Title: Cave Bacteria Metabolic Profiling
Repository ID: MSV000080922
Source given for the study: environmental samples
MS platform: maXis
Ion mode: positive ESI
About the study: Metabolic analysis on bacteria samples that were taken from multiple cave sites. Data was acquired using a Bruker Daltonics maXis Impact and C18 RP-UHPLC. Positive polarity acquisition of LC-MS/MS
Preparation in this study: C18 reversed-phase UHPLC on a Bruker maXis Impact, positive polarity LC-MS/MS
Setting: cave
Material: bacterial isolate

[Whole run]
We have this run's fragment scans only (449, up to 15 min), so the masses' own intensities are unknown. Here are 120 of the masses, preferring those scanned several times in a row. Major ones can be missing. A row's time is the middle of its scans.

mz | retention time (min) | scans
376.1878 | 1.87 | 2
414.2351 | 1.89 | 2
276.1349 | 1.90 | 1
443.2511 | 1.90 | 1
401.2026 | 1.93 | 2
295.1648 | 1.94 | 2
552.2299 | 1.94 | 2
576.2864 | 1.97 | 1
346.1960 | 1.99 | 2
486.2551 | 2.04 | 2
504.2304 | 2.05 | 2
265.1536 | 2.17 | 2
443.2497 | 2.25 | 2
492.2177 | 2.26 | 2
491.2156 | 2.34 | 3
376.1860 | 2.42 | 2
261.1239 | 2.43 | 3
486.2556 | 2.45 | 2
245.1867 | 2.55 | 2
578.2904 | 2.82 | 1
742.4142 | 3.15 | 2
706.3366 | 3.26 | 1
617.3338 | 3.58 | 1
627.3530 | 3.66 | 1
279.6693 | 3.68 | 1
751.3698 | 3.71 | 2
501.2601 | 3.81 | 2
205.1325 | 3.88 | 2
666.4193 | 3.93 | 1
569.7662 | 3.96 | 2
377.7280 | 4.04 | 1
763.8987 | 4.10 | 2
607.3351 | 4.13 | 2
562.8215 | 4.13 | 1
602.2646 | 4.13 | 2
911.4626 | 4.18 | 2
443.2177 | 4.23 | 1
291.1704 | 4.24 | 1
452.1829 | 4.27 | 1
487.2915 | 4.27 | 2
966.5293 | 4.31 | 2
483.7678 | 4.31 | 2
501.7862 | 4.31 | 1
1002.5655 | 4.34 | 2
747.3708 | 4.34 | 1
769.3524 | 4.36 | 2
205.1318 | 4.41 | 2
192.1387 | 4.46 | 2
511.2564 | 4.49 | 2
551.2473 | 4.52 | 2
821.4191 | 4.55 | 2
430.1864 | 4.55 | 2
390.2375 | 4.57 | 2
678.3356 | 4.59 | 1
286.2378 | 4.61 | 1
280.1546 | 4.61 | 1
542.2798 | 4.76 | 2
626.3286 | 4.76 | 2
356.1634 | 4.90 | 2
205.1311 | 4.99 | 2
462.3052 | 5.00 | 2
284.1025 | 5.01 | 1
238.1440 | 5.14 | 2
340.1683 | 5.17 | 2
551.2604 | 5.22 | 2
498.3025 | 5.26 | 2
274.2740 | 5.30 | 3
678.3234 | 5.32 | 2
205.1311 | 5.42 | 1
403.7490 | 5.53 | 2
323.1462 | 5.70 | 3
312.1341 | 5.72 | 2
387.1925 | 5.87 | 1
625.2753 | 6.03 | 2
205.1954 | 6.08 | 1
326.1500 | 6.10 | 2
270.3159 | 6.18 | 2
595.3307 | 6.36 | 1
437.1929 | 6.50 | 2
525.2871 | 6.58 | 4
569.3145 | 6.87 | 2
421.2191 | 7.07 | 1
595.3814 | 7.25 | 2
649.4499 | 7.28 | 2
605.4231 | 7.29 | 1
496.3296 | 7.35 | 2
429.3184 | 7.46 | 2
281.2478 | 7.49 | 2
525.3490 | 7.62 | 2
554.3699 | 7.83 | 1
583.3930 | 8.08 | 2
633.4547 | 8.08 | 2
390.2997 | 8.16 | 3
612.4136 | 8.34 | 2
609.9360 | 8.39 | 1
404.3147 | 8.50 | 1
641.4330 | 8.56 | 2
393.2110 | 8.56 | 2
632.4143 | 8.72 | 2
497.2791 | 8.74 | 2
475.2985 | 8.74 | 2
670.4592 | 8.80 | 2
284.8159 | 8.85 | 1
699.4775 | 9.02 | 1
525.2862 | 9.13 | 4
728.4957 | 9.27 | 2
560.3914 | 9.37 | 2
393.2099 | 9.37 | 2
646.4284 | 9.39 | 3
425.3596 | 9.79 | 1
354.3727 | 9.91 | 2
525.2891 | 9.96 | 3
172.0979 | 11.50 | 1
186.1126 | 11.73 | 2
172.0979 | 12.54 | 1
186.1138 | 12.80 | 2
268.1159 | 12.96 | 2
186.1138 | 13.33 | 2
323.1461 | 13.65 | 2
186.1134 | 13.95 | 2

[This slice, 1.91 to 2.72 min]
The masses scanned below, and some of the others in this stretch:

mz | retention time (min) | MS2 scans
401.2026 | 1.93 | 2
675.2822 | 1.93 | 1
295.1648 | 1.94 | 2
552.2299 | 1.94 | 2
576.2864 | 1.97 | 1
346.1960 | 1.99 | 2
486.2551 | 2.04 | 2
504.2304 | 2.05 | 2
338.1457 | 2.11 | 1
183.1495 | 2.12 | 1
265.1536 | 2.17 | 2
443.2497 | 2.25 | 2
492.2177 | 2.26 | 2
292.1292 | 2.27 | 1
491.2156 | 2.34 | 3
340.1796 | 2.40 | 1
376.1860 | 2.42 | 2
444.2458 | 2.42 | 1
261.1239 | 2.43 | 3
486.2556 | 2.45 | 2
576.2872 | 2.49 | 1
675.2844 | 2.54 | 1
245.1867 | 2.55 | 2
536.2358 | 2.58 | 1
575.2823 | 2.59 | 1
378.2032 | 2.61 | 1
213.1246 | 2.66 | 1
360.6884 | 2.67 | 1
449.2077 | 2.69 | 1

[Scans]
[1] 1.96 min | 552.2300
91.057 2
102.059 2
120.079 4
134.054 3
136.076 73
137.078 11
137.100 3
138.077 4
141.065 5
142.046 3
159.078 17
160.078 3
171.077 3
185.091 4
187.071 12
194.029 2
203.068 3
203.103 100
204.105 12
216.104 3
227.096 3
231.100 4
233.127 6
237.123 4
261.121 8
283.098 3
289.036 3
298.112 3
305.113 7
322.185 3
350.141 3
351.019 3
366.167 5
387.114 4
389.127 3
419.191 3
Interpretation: [M+H]+ of C24H33N5O10; a weak lead is CC(NC(=O)C(N)CC(=O)O)C(=O)NC(Cc1ccc(O)cc1)C(=O)N1CCCC1C(=O)NC(CO)C(=O)O or something close to it.
Annotated peaks: 136.076 = C8H10NO+; 141.065 = C6H9N2O2+; 159.078 = C6H11N2O3+; 185.091 = C8H13N2O3+; 187.071 = C7H11N2O4+; 203.103 = C8H15N2O4+; 237.123 = C12H17N2O3+; 305.113 = C15H17N2O5+

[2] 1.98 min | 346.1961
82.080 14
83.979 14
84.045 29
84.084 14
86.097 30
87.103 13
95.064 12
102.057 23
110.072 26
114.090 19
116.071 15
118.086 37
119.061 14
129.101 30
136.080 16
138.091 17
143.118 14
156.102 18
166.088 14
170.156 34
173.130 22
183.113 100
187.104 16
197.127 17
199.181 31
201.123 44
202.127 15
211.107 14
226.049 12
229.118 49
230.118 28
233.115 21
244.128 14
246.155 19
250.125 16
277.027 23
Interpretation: Ion formula probably C15H28N3O6+.
Ranked candidates for C15H27N3O6 [M+H]+: 0.13 Glu-Val-Val, CC(C)C(NC(=O)C(NC(=O)C(N)CCC(=O)O)C(C)C)C(=O)O; 0.07 Leu-Asp-Val, CC(C)CC(N)C(=O)NC(CC(=O)O)C(=O)NC(C(=O)O)C(C)C; 0.06 Asp-Ile-Val, CCC(C)C(NC(=O)C(N)CC(=O)O)C(=O)NC(C(=O)O)C(C)C; 0.74 none of these
Annotated peaks: 84.045 = C4H6NO+; 86.097 = C5H12N+; 110.072 = C5H8N3+; 114.090 = C6H12NO+; 116.071 = C5H10NO2+; 118.086 = C5H12NO2+; 119.061 = C7H7N2+; 129.101 = C6H13N2O+; 138.091 = C8H12NO+; 143.118 = C7H15N2O+; 156.102 = C8H14NO2+ loss of C7H14N2O4; 166.088 = C9H12NO2+ loss of C6H16N2O4; 173.130 = C8H17N2O2+ loss of C7H11NO4; 183.113 = C9H15N2O2+ loss of C6H13NO4; 197.127 = C10H17N2O2+ loss of C5H11NO4; 199.181 = C11H23N2O+ loss of C4H5NO5; 201.123 = C9H17N2O3+ loss of C6H11NO3; 211.107 = C10H15N2O3+ loss of C5H13NO3; 229.118 = C10H17N2O4+ loss of C5H11NO2; 230.118 = C14H16NO2+; 244.128 = C10H18N3O4+ loss of C5H10O2

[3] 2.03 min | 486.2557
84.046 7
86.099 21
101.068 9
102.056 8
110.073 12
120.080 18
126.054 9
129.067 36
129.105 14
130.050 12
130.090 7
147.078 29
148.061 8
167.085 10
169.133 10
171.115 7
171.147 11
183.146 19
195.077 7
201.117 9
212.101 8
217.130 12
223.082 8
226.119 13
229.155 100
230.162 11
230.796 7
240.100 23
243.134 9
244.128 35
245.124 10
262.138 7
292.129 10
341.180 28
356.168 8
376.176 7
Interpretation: Ion C21H36N5O8+, likely [M+H]+ of C21H35N5O8; structure open. A better scan would help confirm this.
Annotated peaks: 84.046 = C4H6NO+; 102.056 = C4H8NO2+; 120.080 = C8H10N+; 126.054 = C6H8NO2+; 129.067 = C5H9N2O2+; 130.050 = C5H8NO3+; 147.078 = C5H11N2O3+; 167.085 = C13H11+; 169.133 = C9H17N2O+; 171.115 = C13H15+; 195.077 = C9H11N2O3+; 217.130 = C8H17N4O3+; 226.119 = C10H16N3O3+; 229.155 = C11H21N2O3+; 230.162 = C9H20N5O2+; 243.134 = C11H19N2O4+; 245.124 = C9H17N4O4+; 262.138 = C10H20N3O5+; 292.129 = C14H18N3O4+ loss of C7H18N2O4; 341.180 = C15H25N4O5+ loss of C6H11NO3; 356.168 = C17H26NO7+ loss of C4H10N4O

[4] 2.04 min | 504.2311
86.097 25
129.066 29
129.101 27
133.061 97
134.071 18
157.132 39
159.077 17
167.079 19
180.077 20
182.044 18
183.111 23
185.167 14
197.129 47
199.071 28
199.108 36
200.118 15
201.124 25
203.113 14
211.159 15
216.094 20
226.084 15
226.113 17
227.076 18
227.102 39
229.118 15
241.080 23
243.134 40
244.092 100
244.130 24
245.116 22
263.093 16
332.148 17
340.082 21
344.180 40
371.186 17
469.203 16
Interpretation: Ion C20H34N5O10+, likely [M+H]+ of C20H33N5O10; structure open. A better scan would help confirm this.
Annotated peaks: 86.097 = C5H12N+; 129.066 = C5H9N2O2+; 129.101 = C6H13N2O+; 133.061 = C4H9N2O3+; 134.071 = C7H8N3+; 159.077 = C6H11N2O3+; 180.077 = C8H10N3O2+; 185.167 = C10H21N2O+; 197.129 = C10H17N2O2+; 199.071 = C8H11N2O4+; 199.108 = C9H15N2O3+; 200.118 = C12H14N3+; 201.124 = C9H17N2O3+; 203.113 = C7H15N4O3+; 226.084 = C9H12N3O4+; 226.113 = C5H16N5O5+; 227.102 = C10H15N2O4+; 229.118 = C10H17N2O4+; 243.134 = C11H19N2O4+; 244.092 = C9H14N3O5+; 244.130 = C10H18N3O4+

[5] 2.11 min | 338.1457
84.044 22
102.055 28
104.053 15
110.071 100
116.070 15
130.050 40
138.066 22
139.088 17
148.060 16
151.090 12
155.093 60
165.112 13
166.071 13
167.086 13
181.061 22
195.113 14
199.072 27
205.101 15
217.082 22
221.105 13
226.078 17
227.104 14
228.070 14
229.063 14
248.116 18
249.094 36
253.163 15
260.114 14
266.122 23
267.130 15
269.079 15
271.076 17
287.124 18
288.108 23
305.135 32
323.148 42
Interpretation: By mass alone: 116.070 C5H10NO2+, 102.055 C4H8NO2+.

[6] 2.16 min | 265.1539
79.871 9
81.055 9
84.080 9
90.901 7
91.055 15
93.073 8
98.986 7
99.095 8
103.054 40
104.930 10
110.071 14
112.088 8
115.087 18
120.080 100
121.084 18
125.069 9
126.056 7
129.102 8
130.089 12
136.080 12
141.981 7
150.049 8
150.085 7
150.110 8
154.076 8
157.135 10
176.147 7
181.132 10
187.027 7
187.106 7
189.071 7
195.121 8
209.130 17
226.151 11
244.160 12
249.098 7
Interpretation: Ion C14H21N2O3+, likely [M+H]+ of C14H20N2O3; structure open.
Annotated peaks: 84.080 = C5H10N+ loss of C9H11NO3; 91.055 = C7H7+ loss of C7H14N2O3; 103.054 = C8H7+ loss of C6H14N2O3; 115.087 = C5H11N2O+ loss of C9H10O2; 120.080 = C8H10N+ loss of C6H11NO3; 125.069 = C6H9N2O+ loss of C8H12O2; 126.056 = C6H8NO2+ loss of C8H13NO; 129.102 = C6H13N2O+ loss of C8H8O2; 157.135 = C8H17N2O+ loss of C6H4O2; 181.132 = C10H17N2O+ loss of C4H4O2; 187.106 = C8H15N2O3+ loss of C6H6; 209.130 = C11H17N2O2+ loss of C3H4O

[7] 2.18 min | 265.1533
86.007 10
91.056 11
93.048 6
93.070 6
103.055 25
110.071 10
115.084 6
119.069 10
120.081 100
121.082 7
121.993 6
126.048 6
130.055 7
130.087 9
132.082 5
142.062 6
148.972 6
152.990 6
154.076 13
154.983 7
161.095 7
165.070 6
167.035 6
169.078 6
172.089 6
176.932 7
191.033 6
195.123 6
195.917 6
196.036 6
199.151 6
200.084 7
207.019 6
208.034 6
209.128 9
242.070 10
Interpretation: Ion C14H21N2O3+, likely [M+H]+ of C14H20N2O3; structure open.
Ranked candidates for C14H20N2O3 [M+H]+: 0.13 CCOC(=O)C(C)NC(=O)C(N)Cc1ccccc1; 0.06 CC(NC(=O)C(N)Cc1ccccc1)C(C)C(=O)O; 0.81 none of these
Annotated peaks: 91.056 = C7H7+ loss of C7H14N2O3; 93.070 = C7H9+ loss of C7H12N2O3; 103.055 = C8H7+ loss of C6H14N2O3; 119.069 = C5H11O3+ loss of C9H10N2; 120.081 = C8H10N+ loss of C6H11NO3; 130.087 = C6H12NO2+ loss of C8H9NO; 132.082 = C9H10N+ loss of C5H11NO3; 161.095 = C11H13O+ loss of C3H8N2O2; 165.070 = C13H9+; 209.128 = C11H17N2O2+ loss of C3H4O

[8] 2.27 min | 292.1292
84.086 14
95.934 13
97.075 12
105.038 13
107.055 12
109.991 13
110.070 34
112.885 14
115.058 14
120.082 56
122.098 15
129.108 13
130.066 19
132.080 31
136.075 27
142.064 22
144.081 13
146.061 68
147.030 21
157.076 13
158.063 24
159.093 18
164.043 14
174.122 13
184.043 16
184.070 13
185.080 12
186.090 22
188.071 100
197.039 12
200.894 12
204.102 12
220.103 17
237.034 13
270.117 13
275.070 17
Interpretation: The ion is C14H18N3O4+. A better scan would help confirm this.
Annotated peaks: 97.075 = C5H9N2+ loss of C9H9NO4; 110.070 = C5H8N3+ loss of C9H10O4; 120.082 = C8H10N+ loss of C6H8N2O4; 122.098 = C8H12N+ loss of C6H6N2O4; 130.066 = C9H8N+ loss of C5H10N2O4; 132.080 = C9H10N+ loss of C5H8N2O4; 136.075 = C8H10NO+ loss of C6H8N2O3; 142.064 = C10H8N+ loss of C4H10N2O4; 144.081 = C10H10N+ loss of C4H8N2O4; 146.061 = C9H8NO+ loss of C5H10N2O3; 157.076 = C10H9N2+ loss of C4H9NO4; 159.093 = C10H11N2+ loss of C4H7NO4; 184.070 = C7H10N3O3+ loss of C7H8O; 185.080 = C9H13O4+ loss of C5H5N3; 188.071 = C11H10NO2+ loss of C3H8N2O2; 204.102 = C12H14NO2+ loss of C2H4N2O2

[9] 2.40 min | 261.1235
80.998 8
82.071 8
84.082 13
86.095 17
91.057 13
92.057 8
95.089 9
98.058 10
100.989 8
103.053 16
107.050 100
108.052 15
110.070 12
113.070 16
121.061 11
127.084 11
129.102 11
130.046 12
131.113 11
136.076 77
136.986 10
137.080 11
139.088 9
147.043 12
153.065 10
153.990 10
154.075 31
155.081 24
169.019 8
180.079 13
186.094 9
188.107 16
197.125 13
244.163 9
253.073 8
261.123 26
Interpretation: [M+H]+ of C14H16N2O3; probably cyclo(tyrosyl-prolyl), O=C1NC(Cc2ccc(O)cc2)C(=O)N2CCCC12 or a near isomer.
Annotated peaks: 80.998 = C4HO2+ loss of C10H16N2O; 84.082 = C5H10N+ loss of C9H7NO3; 86.095 = C5H12N+ loss of C9H5NO3; 98.058 = C5H8NO+ loss of C9H9NO2; 103.053 = C8H7+ loss of C6H10N2O3; 107.050 = C7H7O+ loss of C7H10N2O2; 113.070 = C5H9N2O+ loss of C9H8O2; 121.061 = C3H9N2O3+ loss of C11H8; 129.102 = C6H13N2O+ loss of C8H4O2; 136.076 = C8H10NO+ loss of C6H7NO2; 139.088 = C7H11N2O+ loss of C7H6O2; 147.043 = C9H7O2+ loss of C5H10N2O; 153.065 = C7H9N2O2+ loss of C7H8O; 155.081 = C7H11N2O2+ loss of C7H6O; 188.107 = C12H14NO+ loss of C2H3NO2; 261.123 = C14H17N2O3+ precursor

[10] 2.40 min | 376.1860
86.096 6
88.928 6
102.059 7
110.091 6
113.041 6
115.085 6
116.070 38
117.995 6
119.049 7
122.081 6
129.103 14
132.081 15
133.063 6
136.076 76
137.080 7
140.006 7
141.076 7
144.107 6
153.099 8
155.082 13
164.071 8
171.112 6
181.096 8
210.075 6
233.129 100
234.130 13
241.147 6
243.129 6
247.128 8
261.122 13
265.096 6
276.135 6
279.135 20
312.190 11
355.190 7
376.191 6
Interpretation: [M+H]+ of C19H25N3O5; a weak lead is Pro-Tyr-Pro, O=C(NC(Cc1ccc(O)cc1)C(=O)N1CCCC1C(=O)O)C1CCCN1 or something close to it.
Annotated peaks: 86.096 = C5H12N+; 115.085 = C5H11N2O+; 116.070 = C5H10NO2+; 119.049 = C8H7O+; 122.081 = C4H12NO3+; 129.103 = C6H13N2O+; 132.081 = C9H10N+; 133.063 = C4H9N2O3+; 136.076 = C8H10NO+; 155.082 = C7H11N2O2+; 164.071 = C9H10NO2+; 171.112 = C8H15N2O2+; 181.096 = C9H13N2O2+ loss of C10H13NO3; 210.075 = C10H12NO4+ loss of C9H14N2O; 233.129 = C13H17N2O2+ loss of C6H9NO3; 247.128 = C10H19N2O5+ loss of C9H7N; 261.122 = C14H17N2O3+ loss of C5H9NO2; 265.096 = C16H13N2O2+; 276.135 = C14H18N3O3+ loss of C5H8O2; 279.135 = C14H19N2O4+ loss of C5H7NO; 376.191 = C19H26N3O5+ precursor

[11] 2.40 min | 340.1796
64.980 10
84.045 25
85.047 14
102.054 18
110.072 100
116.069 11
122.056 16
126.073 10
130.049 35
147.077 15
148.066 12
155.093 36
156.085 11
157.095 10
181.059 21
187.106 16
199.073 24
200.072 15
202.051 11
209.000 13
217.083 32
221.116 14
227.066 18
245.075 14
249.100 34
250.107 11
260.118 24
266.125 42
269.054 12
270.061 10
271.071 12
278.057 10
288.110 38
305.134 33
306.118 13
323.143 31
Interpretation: By mass alone: 116.069 C5H10NO2+, 102.054 C4H8NO2+.

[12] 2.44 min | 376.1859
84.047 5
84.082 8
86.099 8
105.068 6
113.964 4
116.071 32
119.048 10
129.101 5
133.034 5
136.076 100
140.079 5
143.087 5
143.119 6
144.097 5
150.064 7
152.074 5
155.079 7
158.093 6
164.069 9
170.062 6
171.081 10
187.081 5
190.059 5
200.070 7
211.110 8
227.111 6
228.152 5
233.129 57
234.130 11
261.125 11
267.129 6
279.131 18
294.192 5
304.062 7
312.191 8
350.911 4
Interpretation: Ion formula probably C19H26N3O5+.
Ranked candidates for C19H25N3O5 [M+H]+: 0.37 Tyr-Pro-Pro, NC(Cc1ccc(O)cc1)C(=O)N1CCCC1C(=O)N1CCCC1C(=O)O; 0.07 Pro-Tyr-Pro, O=C(NC(Cc1ccc(O)cc1)C(=O)N1CCCC1C(=O)O)C1CCCN1; 0.56 none of these
Annotated peaks: 84.082 = C5H10N+; 116.071 = C5H10NO2+; 119.048 = C8H7O+; 129.101 = C6H13N2O+; 136.076 = C8H10NO+; 143.087 = C11H11+; 143.119 = C7H15N2O+; 158.093 = C6H12N3O2+; 170.062 = C11H8NO+; 171.081 = C12H11O+; 190.059 = C9H8N3O2+ loss of C10H18O3; 200.070 = C12H10NO2+ loss of C7H16N2O3; 228.152 = C14H18N3+ loss of C5H8O5; 233.129 = C13H17N2O2+ loss of C6H9NO3; 261.125 = C14H17N2O3+ loss of C5H9NO2; 279.131 = C14H19N2O4+ loss of C5H7NO

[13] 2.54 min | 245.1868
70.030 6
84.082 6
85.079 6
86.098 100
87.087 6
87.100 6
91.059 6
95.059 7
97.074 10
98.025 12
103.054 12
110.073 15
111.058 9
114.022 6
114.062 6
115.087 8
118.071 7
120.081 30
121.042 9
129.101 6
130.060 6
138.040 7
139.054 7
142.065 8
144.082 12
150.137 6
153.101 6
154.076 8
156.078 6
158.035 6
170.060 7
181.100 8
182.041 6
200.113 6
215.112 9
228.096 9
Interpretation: Ion formula probably C12H25N2O3+. A better scan would help confirm this.
Annotated peaks: 70.030 = C3H4NO+ loss of C9H21NO2; 84.082 = C5H10N+ loss of C7H15NO3; 86.098 = C5H12N+ loss of C7H13NO3; 95.059 = C5H7N2+; 97.074 = C5H9N2+ loss of C7H16O3; 98.025 = C4H4NO2+; 103.054 = C8H7+; 115.087 = C5H11N2O+ loss of C7H14O2; 120.081 = C8H10N+; 129.101 = C6H13N2O+ loss of C6H12O2

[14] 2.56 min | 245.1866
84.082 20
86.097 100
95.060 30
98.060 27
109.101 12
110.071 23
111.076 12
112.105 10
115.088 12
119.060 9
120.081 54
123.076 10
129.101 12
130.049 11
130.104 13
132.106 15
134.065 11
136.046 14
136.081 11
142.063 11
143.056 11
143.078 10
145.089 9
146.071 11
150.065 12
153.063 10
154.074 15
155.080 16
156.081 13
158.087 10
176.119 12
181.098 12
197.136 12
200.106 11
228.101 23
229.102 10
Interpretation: Ion formula probably C12H25N2O3+. A better scan would help confirm this.
Annotated peaks: 84.082 = C5H10N+ loss of C7H15NO3; 86.097 = C5H12N+ loss of C7H13NO3; 95.060 = C5H7N2+; 98.060 = C5H8NO+ loss of C7H17NO2; 109.101 = C8H13+ loss of C4H12N2O3; 115.088 = C5H11N2O+ loss of C7H14O2; 119.060 = C7H7N2+; 120.081 = C8H10N+; 123.076 = C3H11N2O3+ loss of C9H14; 129.101 = C6H13N2O+ loss of C6H12O2; 130.049 = C5H8NO3+ loss of C7H17N

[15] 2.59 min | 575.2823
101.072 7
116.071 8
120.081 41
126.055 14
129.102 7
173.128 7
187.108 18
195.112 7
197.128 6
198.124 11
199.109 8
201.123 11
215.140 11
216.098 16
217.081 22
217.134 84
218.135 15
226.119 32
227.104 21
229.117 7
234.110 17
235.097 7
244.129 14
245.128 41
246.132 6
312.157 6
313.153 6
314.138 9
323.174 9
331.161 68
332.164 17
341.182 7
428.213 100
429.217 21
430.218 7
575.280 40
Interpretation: [M+H]+ of C27H38N6O8; probably NC(=O)CCC(NC(=O)C1CCCN1C(=O)C1CCCN1C(=O)C(N)Cc1ccccc1)C(=O)NC(CO)C(=O)O or a near isomer.
Annotated peaks: 101.072 = C4H9N2O+; 116.071 = C5H10NO2+; 120.081 = C8H10N+; 126.055 = C6H8NO2+; 129.102 = C6H13N2O+; 173.128 = C8H17N2O2+; 187.108 = C8H15N2O3+; 195.112 = C10H15N2O2+; 197.128 = C10H17N2O2+; 198.124 = C9H16N3O2+; 199.109 = C9H15N2O3+; 201.123 = C9H17N2O3+; 215.140 = C10H19N2O3+; 216.098 = C8H14N3O4+; 217.134 = C13H17N2O+; 226.119 = C10H16N3O3+; 244.129 = C10H18N3O4+; 245.128 = C14H17N2O2+; 575.280 = C27H39N6O8+ precursor

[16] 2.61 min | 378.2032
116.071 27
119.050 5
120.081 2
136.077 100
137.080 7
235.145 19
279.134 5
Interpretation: [M+H]+ of C19H27N3O5; probably Tyr-Val-Pro, CC(C)C(NC(=O)C(N)Cc1ccc(O)cc1)C(=O)N1CCCC1C(=O)O or a near isomer.
Annotated peaks: 116.071 = C5H10NO2+; 119.050 = C8H7O+; 136.077 = C8H10NO+; 235.145 = C13H19N2O2+ loss of C6H9NO3; 279.134 = C14H19N2O4+ loss of C5H9NO

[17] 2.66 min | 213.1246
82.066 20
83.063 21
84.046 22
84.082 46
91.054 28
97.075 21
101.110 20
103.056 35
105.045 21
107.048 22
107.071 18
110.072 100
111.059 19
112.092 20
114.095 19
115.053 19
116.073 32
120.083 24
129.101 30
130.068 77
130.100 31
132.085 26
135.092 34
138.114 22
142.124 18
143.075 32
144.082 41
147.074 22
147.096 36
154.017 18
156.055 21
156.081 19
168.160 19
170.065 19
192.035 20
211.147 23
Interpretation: Neutral losses: C5H7NO3 to 84.082. By mass alone: 84.082 C5H10N+, 84.046 C4H6NO+, 82.066 C5H8N+.

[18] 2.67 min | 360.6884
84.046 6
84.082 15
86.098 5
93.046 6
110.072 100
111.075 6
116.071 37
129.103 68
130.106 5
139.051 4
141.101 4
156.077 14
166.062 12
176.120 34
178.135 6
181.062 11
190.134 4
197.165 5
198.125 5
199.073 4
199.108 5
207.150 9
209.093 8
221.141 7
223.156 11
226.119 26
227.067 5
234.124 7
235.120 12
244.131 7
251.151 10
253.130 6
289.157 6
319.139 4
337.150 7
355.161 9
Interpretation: By mass alone: 116.071 C5H10NO2+, 86.098 C5H12N+, 84.082 C5H10N+, 84.046 C4H6NO+.

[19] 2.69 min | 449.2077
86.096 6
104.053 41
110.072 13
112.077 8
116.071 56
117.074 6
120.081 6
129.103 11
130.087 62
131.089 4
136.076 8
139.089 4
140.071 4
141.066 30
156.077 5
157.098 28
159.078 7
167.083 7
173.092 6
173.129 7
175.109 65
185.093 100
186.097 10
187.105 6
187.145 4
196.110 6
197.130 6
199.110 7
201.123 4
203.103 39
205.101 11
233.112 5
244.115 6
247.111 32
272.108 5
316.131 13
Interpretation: [M+H]+ of C18H32N4O7S; a weak lead is CSCCC(NC(=O)C(NC(=O)C(N)C(C)O)C(C)O)C(=O)N1CCCC1C(=O)O or something close to it.
Annotated peaks: 86.096 = C5H12N+; 104.053 = C4H10NS+; 110.072 = C5H8N3+; 112.077 = C6H10NO+; 116.071 = C5H10NO2+; 120.081 = C8H10N+; 129.103 = C6H13N2O+; 130.087 = C6H12NO2+; 136.076 = C8H10NO+; 140.071 = C7H10NO2+; 141.066 = C6H9N2O2+; 156.077 = C6H10N3O2+; 157.098 = C7H13N2O2+; 159.078 = C6H11N2O3+; 173.092 = C7H13N2O3+; 173.129 = C8H17N2O2+; 175.109 = C7H15N2O3+; 185.093 = C8H13N2O3+; 187.145 = C9H19N2O2+; 197.130 = C10H17N2O2+; 201.123 = C9H17N2O3+; 203.103 = C8H15N2O4+; 247.111 = C10H19N2O3S+

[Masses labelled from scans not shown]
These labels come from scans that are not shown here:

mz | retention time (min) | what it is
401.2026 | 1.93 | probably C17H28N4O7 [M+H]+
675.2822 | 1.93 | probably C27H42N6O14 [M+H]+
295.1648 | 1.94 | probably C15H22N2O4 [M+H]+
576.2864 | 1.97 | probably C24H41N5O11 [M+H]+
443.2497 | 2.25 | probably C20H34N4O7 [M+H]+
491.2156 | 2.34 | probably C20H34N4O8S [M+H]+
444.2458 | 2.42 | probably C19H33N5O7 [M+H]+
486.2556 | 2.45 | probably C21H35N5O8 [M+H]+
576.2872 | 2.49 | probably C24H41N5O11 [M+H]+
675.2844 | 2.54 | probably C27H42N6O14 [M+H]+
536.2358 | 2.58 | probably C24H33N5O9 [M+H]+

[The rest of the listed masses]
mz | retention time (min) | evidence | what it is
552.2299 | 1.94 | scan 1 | tentatively CC(NC(=O)C(N)CC(=O)O)C(=O)NC(Cc1ccc(O)cc1)C(=O)N1CCCC1C(=O)NC(CO)C(=O)O or an isomer, C24H33N5O10 [M+H]+
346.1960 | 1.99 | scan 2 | tentatively C15H28N3O6+
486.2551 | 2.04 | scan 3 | probably C21H35N5O8 [M+H]+
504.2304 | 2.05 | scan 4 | probably C20H33N5O10 [M+H]+
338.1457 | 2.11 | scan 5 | unlabelled
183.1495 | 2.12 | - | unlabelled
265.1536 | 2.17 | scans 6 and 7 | probably C14H20N2O3 [M+H]+
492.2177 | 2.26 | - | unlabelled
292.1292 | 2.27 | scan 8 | probably C14H18N3O4+
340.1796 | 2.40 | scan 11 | unlabelled
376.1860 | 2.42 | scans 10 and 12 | tentatively Pro-Tyr-Pro or an isomer, C19H25N3O5 [M+H]+
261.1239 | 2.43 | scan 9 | likely cyclo(tyrosyl-prolyl) or an isomer, C14H16N2O3 [M+H]+
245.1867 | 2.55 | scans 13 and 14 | tentatively C12H25N2O3+
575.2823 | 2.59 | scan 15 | likely NC(=O)CCC(NC(=O)C1CCCN1C(=O)C1CCCN1C(=O)C(N)Cc1ccccc1)C(=O)NC(CO)C(=O)O or an isomer, C27H38N6O8 [M+H]+
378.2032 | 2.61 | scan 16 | likely Tyr-Val-Pro or an isomer, C19H27N3O5 [M+H]+
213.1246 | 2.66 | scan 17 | unlabelled
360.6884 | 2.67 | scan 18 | unlabelled
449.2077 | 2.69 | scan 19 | tentatively CSCCC(NC(=O)C(NC(=O)C(N)C(C)O)C(C)O)C(=O)N1CCCC1C(=O)O or an isomer, C18H32N4O7S [M+H]+